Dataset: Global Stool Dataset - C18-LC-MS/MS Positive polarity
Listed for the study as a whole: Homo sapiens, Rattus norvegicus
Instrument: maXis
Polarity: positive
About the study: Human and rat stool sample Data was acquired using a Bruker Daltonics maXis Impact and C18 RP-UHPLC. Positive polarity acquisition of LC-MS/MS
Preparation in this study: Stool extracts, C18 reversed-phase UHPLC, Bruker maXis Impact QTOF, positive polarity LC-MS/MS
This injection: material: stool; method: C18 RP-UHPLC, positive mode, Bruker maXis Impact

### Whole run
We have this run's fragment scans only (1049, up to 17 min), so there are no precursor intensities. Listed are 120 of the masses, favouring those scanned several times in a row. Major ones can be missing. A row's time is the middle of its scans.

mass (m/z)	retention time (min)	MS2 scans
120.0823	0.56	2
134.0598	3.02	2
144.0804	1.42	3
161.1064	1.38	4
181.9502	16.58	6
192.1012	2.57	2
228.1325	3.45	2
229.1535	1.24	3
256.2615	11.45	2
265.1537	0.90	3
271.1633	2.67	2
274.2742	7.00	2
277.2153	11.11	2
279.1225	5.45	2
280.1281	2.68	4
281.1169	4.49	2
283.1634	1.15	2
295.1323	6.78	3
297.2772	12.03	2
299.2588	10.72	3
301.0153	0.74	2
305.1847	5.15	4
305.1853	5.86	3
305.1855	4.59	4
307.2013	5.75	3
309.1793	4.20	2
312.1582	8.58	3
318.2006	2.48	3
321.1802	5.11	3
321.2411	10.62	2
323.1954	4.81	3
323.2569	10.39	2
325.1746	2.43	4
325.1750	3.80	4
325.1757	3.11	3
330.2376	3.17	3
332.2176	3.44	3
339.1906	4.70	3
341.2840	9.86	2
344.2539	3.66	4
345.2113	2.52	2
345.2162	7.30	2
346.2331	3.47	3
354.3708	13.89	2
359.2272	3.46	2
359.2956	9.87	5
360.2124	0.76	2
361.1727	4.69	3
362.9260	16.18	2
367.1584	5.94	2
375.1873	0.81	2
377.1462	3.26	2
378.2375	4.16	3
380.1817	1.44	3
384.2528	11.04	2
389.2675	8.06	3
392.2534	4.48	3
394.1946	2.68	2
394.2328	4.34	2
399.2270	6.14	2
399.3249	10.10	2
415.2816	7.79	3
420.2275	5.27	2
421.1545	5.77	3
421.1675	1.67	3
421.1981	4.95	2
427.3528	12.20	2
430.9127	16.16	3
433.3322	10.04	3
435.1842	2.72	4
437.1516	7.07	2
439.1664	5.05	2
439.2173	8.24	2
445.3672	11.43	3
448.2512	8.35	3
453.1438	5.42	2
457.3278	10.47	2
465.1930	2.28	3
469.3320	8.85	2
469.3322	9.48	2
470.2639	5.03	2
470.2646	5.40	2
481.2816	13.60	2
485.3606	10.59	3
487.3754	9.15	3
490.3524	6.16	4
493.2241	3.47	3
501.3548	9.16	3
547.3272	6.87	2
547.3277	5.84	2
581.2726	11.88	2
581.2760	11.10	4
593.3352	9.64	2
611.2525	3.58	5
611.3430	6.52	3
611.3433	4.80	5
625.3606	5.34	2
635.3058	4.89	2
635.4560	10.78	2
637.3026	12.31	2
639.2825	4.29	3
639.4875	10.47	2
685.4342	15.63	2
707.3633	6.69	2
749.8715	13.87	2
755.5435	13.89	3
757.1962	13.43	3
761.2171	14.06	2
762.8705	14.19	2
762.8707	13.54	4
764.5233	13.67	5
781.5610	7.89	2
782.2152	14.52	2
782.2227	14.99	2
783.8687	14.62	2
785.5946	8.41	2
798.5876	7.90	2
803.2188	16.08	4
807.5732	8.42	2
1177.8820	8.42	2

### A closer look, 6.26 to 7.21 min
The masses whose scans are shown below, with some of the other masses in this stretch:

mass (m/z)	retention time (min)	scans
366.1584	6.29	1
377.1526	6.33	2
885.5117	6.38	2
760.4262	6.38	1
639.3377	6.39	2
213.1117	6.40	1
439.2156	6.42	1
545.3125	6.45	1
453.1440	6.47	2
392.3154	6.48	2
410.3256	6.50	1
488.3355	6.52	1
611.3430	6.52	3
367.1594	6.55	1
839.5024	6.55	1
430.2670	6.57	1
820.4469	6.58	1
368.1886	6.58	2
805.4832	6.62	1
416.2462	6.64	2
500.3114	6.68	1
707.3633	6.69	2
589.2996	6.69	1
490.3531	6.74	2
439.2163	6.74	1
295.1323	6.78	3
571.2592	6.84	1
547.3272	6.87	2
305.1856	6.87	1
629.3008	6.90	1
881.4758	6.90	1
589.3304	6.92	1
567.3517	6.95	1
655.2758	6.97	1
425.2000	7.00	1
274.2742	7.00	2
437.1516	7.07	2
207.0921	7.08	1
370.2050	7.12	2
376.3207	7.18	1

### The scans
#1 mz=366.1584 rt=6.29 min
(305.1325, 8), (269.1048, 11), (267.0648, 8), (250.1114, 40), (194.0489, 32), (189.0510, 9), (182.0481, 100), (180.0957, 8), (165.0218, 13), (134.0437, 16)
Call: C16H24N5O3S+; most likely C16H23N5O3S as [M+H]+. No structure assigned. (p = 0.86). Class: Purine nucleosides. This scan alone may not settle the call.
Peak formulas, by exact mass:
165.0218 C6H5N4S+
182.0481 C6H8N5S+
194.0489 C7H8N5S+
250.1114 C11H16N5S+
Possible structures for C16H23N5O3S [M+H]+ (probability):
15% CSc1nc(NCC=C(C)C)c2ncn(C3CC(O)C(CO)O3)c2n1 (in silico)
85% not listed

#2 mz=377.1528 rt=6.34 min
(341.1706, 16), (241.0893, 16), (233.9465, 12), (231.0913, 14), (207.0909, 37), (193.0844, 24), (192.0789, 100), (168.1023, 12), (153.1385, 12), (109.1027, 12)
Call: By mass alone: 153.1385 C9H17N2+.

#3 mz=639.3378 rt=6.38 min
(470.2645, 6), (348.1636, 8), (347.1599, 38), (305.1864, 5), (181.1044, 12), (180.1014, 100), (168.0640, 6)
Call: C34H47N4O8+; most likely C34H46N4O8 as [M+H]+. No structure assigned. (p = 0.77).
Peak formulas, by exact mass:
180.1014 C10H14NO2+
305.1864 C17H25N2O3+
347.1599 C18H23N2O5+
470.2645 C26H36N3O5+

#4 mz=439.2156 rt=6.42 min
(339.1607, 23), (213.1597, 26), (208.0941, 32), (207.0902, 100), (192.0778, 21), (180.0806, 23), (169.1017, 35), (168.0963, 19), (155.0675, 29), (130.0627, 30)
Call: By mass alone: 169.1017 C13H13+.

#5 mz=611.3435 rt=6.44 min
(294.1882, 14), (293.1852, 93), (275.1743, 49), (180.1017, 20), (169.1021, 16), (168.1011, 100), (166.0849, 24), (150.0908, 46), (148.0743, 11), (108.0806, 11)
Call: C33H47N4O7+; most likely C33H46N4O7 as [M+H]+. No structure assigned. (p = 0.83). Class: Tetrapyrroles and derivatives.
Peak formulas, by exact mass:
108.0806 C7H10N+
150.0908 C9H12NO+
168.1011 C9H14NO2+
180.1017 C10H14NO2+
275.1743 C16H23N2O2+
293.1852 C16H25N2O3+

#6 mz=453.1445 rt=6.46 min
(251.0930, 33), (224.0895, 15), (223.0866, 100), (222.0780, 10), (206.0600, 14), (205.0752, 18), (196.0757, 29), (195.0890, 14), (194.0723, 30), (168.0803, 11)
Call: C22H22ClN6O3+; most likely C22H21ClN6O3 as [M+H]+. No structure assigned. (p = 0.94).
Peak formulas, by exact mass:
168.0803 C12H10N+
196.0757 C13H10NO+
205.0752 C14H9N2+
206.0600 C14H8NO+
Possible structures for C22H21ClN6O3 [M+H]+ (probability):
9% CCCCc1nc(Cl)c(C(=O)O)n1Cc1ccc(-c2ccccc2-c2nn[nH]n2)c(O)c1 (in silico)
8% CCCCc1nc(Cl)c(C(=O)O)n1Cc1ccc(-c2ccc(O)cc2-c2nn[nH]n2)cc1
4% CCCCc1nc(Cl)c(C(=O)O)n1Cc1ccc(-c2cc(O)ccc2-c2nn[nH]n2)cc1 (in silico)
79% not listed

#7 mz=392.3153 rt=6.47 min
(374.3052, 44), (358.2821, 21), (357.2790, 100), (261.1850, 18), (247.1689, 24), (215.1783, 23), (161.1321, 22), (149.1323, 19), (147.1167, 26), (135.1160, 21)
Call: Composition C24H42NO3+; not identified further. (p = 1.00). Class: Steroids and steroid derivatives.
Peak formulas, by exact mass:
135.1160 C10H15+
147.1167 C11H15+
149.1323 C11H17+
161.1321 C12H17+
215.1783 C16H23+
247.1689 C16H23O2+
261.1850 C17H25O2+
357.2790 C24H37O2+
374.3052 C24H40NO2+

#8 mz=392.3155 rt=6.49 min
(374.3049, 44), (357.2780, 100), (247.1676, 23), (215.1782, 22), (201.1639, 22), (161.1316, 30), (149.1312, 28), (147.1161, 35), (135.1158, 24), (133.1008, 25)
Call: Composition C24H42NO3+; not identified further. (p = 1.00).
Peak formulas, by exact mass:
133.1008 C10H13+
135.1158 C10H15+
147.1161 C11H15+
149.1312 C11H17+
161.1316 C12H17+
201.1639 C15H21+
215.1782 C16H23+
247.1676 C16H23O2+
357.2780 C24H37O2+
374.3049 C24H40NO2+

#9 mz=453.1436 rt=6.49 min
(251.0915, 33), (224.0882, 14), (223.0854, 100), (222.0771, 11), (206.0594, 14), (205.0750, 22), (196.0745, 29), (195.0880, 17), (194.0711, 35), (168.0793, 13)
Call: C22H22ClN6O3+; most likely C22H21ClN6O3 as [M+H]+. No structure assigned. (p = 0.94). Class: Benzene and substituted derivatives.
Peak formulas, by exact mass:
194.0711 C12H8N3+
206.0594 C14H8NO+
222.0771 C12H8N5+
Possible structures for C22H21ClN6O3 [M+H]+ (probability):
9% CCCCc1nc(Cl)c(C(=O)O)n1Cc1ccc(-c2ccccc2-c2nn[nH]n2)c(O)c1 (in silico)
8% CCCCc1nc(Cl)c(C(=O)O)n1Cc1ccc(-c2ccc(O)cc2-c2nn[nH]n2)cc1
4% CCCCc1nc(Cl)c(C(=O)O)n1Cc1ccc(-c2cc(O)ccc2-c2nn[nH]n2)cc1 (in silico)
79% not listed

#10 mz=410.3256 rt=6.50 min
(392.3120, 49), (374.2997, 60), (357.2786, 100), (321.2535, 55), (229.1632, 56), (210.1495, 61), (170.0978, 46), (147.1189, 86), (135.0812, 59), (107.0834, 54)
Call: Composition C24H44NO4+; not identified further. Much of the strong signal is not assigned to this ion.

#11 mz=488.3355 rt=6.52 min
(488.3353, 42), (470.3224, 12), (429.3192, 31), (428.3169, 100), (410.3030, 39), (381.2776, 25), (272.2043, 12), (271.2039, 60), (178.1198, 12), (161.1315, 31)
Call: C29H46NO5+; most likely C29H45NO5 as [M+H]+. No structure assigned. (p = 0.93).
Peak formulas, by exact mass:
161.1315 C12H17+
271.2039 C19H27O+
381.2776 C26H37O2+
410.3030 C27H40NO2+
428.3169 C27H42NO3+
470.3224 C29H44NO4+
488.3353 C29H46NO5+ precursor

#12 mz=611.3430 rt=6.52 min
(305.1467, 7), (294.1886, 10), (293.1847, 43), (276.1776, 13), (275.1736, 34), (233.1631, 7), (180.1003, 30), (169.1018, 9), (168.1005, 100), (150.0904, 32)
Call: Best ion formula, uncertain: C33H47N4O7+. (p = 0.82). Class: Tetrapyrroles and derivatives. This scan alone may not settle the call.
Peak formulas, by exact mass:
150.0904 C9H12NO+
233.1631 C14H21N2O+
275.1736 C16H23N2O2+
293.1847 C16H25N2O3+

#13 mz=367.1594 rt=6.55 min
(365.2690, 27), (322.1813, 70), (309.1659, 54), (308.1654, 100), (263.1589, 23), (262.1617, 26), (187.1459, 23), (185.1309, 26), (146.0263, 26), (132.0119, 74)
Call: Unassigned.

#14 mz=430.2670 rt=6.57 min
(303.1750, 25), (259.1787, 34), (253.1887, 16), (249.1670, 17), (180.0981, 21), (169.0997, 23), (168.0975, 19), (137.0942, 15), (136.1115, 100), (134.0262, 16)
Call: By mass alone: 136.1115 C9H14N+.

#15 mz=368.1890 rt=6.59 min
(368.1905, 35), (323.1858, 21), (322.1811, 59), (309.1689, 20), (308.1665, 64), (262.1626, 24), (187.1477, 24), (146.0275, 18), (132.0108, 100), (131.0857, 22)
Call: C19H30NO4S+; most likely C19H29NO4S as [M+H]+. No structure assigned. (p = 0.86).
Peak formulas, by exact mass:
131.0857 C10H11+
132.0108 C4H6NO2S+
146.0275 C5H8NO2S+
187.1477 C14H19+
262.1626 C16H24NS+
308.1665 C17H26NO2S+
322.1811 C18H28NO2S+
368.1905 C19H30NO4S+ precursor

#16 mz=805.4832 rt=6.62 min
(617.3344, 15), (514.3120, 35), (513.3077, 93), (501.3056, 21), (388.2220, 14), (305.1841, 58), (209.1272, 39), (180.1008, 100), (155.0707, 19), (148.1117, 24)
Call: By mass alone: 155.0707 C8H11O3+, 148.1117 C10H14N+.

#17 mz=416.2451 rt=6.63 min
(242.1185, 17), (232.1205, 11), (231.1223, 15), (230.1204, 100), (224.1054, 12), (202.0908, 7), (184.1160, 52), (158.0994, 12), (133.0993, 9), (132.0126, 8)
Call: Best ion formula, uncertain: C21H38NO5S+. This scan alone may not settle the call. (p = 0.68).
Peak formulas, by exact mass:
158.0994 C8H16NS+
184.1160 C10H18NS+
202.0908 C9H16NO2S+
224.1054 C15H14NO+
230.1204 C11H20NO2S+

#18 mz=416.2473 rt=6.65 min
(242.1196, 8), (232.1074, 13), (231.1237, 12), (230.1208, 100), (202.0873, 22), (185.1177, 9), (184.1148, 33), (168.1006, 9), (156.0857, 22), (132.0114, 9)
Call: Best ion formula, uncertain: C21H38NO5S+. This scan alone may not settle the call. (p = 0.66).
Peak formulas, by exact mass:
132.0114 C4H6NO2S+
168.1006 C9H14NO2+
184.1148 C10H18NS+
202.0873 C12H12NO2+
230.1208 C11H20NO2S+
242.1196 C12H20NO2S+

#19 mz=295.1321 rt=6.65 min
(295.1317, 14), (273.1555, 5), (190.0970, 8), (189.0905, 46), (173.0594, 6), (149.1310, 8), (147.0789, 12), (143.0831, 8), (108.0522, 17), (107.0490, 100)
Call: C19H19O3+; most likely C19H18O3 as [M+H]+. No structure assigned. (p = 0.80).
Peak formulas, by exact mass:
107.0490 C7H7O+
173.0594 C11H9O2+
189.0905 C12H13O2+
295.1317 C19H19O3+ precursor
Possible structures for C19H18O3 [M+H]+ (probability):
21% 1,7-bis(4-hydroxyphenyl)hepta-4E-6E-dien-3-one, O=C(C=CC=Cc1ccc(O)cc1)CCc1ccc(O)cc1
4% Phenylnannolone C, CCC(C=Cc1cccc(=O)o1)=CC=Cc1ccc(O)cc1
75% not listed

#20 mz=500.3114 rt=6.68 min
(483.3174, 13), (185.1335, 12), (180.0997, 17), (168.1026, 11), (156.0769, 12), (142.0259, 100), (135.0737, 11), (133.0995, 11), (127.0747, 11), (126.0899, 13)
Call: No confident match or formula.

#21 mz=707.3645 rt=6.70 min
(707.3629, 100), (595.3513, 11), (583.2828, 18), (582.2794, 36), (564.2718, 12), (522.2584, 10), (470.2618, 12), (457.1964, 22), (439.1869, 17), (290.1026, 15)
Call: Tentative formulas, best first: C38H51N4O9+, score 0.13.

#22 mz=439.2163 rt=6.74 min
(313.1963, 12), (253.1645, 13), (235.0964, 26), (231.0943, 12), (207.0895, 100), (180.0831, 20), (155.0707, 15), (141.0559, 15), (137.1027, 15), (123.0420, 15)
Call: By mass alone: 155.0707 C8H11O3+. Tentative formulas, best first: C24H31N4O2S+, score 0.09.

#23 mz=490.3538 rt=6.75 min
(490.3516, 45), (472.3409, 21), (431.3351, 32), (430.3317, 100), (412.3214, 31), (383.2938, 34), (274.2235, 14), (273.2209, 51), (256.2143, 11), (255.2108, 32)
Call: C29H48NO5+; most likely C29H47NO5 as [M+H]+. No structure assigned. (p = 0.94).
Peak formulas, by exact mass:
255.2108 C19H27+
273.2209 C19H29O+
383.2938 C26H39O2+
412.3214 C27H42NO2+
430.3317 C27H44NO3+
472.3409 C29H46NO4+
490.3516 C29H48NO5+ precursor
Possible structures for C29H47NO5 [M+H]+ (probability):
15% CC(=O)OC1CC(CO)CNC12OC1CC3C4CCC5CC(O)CCC5(C)C4CCC3(C)C1C2C (in silico)
3% CC(=O)OC1CCC2(C)C(CCC3C2CCC2(C)C3CC3OC4(NCC(CO)CC4O)C(C)C32)C1 (in silico)
82% not listed

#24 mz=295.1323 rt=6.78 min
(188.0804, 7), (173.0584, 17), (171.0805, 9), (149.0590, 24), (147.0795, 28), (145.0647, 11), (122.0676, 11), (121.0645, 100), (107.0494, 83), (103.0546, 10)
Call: C19H19O3+; most likely C19H18O3 as [M+H]+. No structure assigned. (p = 0.73).
Peak formulas, by exact mass:
103.0546 C8H7+
107.0494 C7H7O+
121.0645 C8H9O+
145.0647 C10H9O+
147.0795 C10H11O+
149.0590 C9H9O2+
171.0805 C12H11O+
173.0584 C11H9O2+

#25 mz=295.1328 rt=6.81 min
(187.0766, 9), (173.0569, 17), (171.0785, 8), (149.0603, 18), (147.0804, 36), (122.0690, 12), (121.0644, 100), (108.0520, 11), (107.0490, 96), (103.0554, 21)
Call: C19H19O3+; most likely C19H18O3 as [M+H]+. No structure assigned. (p = 0.72).
Peak formulas, by exact mass:
107.0490 C7H7O+
121.0644 C8H9O+
147.0804 C10H11O+
149.0603 C9H9O2+

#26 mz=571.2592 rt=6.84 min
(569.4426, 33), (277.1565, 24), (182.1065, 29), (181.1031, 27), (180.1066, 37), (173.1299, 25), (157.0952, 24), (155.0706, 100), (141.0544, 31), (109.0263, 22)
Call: By mass alone: 155.0706 C8H11O3+.

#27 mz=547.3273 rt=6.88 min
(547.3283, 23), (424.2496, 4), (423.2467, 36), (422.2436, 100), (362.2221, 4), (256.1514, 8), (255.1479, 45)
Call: C32H43N4O4+; most likely C32H42N4O4 as [M+H]+. No structure assigned. (p = 0.80). Class: Tetrapyrroles and derivatives.
Peak formulas, by exact mass:
255.1479 C16H19N2O+
362.2221 C23H28N3O+
422.2436 C25H32N3O3+
547.3283 C32H43N4O4+ precursor

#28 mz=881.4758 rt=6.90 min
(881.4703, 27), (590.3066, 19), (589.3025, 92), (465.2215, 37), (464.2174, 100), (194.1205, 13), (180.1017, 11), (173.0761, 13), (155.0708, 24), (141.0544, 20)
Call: By mass alone: 155.0708 C8H11O3+.

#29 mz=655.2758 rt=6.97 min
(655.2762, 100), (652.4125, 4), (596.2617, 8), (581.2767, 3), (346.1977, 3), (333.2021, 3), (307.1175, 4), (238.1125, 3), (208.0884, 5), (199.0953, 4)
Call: Best ion formula, uncertain: C36H39N4O8+. (p = 0.53).
Peak formulas, by exact mass:
199.0953 C10H15O4+
208.0884 C15H12O+•
346.1977 C15H28N3O6+
581.2767 C34H37N4O5+
655.2762 C36H39N4O8+ precursor

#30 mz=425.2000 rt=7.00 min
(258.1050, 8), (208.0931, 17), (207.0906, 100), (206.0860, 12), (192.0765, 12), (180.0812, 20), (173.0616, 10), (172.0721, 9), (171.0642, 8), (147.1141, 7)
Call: No annotation.

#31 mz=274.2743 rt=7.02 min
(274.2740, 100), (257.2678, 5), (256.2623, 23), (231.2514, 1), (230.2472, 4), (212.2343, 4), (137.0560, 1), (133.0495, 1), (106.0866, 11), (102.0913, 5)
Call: Composition C16H36NO2+; not identified further. (p = 0.96).
Peak formulas, by exact mass:
102.0913 C5H12NO+
106.0866 C4H12NO2+
230.2472 C14H32NO+
256.2623 C16H34NO+
274.2740 C16H36NO2+ precursor
Possible structures (probability):
26% Palmitic acid, CCCCCCCCCCCCCCCC(=O)O as [M+NH4]+
7% Lauryldiethanolamine, CCCCCCCCCCCCN(CCO)CCO as [M+H]+
67% not listed

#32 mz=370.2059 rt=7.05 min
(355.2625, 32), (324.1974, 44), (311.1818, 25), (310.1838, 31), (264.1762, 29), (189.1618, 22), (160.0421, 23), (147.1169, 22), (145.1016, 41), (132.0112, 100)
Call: Best ion formula, uncertain: C19H32NO4S+. This scan alone may not settle the call. (p = 0.81).
Peak formulas, by exact mass:
132.0112 C4H6NO2S+
145.1016 C11H13+
147.1169 C11H15+
160.0421 C6H10NO2S+
310.1838 C17H28NO2S+
324.1974 C18H30NO2S+

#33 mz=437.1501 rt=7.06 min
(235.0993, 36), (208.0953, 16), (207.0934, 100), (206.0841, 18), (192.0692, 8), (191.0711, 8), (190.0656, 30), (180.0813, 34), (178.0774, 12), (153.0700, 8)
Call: C22H21ClN6O2, seen as [M+H]+. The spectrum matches Losartan carboxylic acid, CCCCc1nc(Cl)c(C(=O)O)n1Cc1ccc(-c2ccccc2-c2nn[nH]n2)cc1 (MSI level 2).
Peak formulas, by exact mass:
153.0700 C12H9+
178.0774 C14H10+•
180.0813 C13H10N+
190.0656 C14H8N+
207.0934 C13H16Cl+
235.0993 C13H16ClN2+

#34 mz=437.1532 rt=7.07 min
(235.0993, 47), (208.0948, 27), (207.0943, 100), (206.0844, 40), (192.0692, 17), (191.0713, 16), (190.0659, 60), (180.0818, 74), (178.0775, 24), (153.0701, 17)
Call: Unknown.

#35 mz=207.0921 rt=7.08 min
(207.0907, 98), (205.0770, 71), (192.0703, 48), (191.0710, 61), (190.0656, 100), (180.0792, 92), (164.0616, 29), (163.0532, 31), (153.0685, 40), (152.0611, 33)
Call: Composition C14H11N2+; not identified further.

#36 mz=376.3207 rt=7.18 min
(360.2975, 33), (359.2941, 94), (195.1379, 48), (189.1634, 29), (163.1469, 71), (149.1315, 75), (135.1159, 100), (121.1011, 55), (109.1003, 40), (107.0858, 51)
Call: Composition C24H42NO2+; not identified further. (p = 1.00).
Peak formulas, by exact mass:
107.0858 C8H11+
109.1003 C8H13+
121.1011 C9H13+
135.1159 C10H15+
149.1315 C11H17+
163.1469 C12H19+
189.1634 C14H21+
195.1379 C12H19O2+
359.2941 C24H39O2+

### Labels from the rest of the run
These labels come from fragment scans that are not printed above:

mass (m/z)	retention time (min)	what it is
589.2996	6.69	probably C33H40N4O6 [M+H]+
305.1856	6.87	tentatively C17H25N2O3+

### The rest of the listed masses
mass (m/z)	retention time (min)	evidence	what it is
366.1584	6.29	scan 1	probably C16H23N5O3S [M+H]+
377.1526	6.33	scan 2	not assigned
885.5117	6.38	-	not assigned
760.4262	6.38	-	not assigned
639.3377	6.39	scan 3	probably C34H46N4O8 [M+H]+
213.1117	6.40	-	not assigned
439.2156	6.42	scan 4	not assigned
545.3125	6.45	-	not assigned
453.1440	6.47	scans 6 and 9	probably C22H21ClN6O3 [M+H]+
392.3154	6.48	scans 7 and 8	C24H42NO3+
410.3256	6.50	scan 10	probably C24H44NO4+ (the spectrum may be mixed)
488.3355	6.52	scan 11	probably C29H45NO5 [M+H]+
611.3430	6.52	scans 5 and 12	probably C33H46N4O7 [M+H]+
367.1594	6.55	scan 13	not assigned
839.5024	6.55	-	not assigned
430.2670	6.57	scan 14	not assigned
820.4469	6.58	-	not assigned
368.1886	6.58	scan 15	probably C19H29NO4S [M+H]+
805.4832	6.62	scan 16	not assigned
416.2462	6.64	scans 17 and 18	tentatively C21H38NO5S+
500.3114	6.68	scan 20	not assigned
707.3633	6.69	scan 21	not assigned
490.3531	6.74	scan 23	probably C29H47NO5 [M+H]+
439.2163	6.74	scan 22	not assigned
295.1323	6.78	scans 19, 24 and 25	probably C19H18O3 [M+H]+
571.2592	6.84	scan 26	not assigned
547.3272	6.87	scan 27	probably C32H42N4O4 [M+H]+
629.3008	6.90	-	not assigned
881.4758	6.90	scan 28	not assigned
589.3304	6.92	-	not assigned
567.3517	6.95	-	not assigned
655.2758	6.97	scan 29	tentatively C36H39N4O8+
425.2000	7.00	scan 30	not assigned
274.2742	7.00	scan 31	C16H36NO2+
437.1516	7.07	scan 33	putatively Losartan carboxylic acid, C22H21ClN6O2 [M+H]+
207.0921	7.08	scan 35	probably C14H11N2+
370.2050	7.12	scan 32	tentatively C19H32NO4S+
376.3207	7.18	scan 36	C24H42NO2+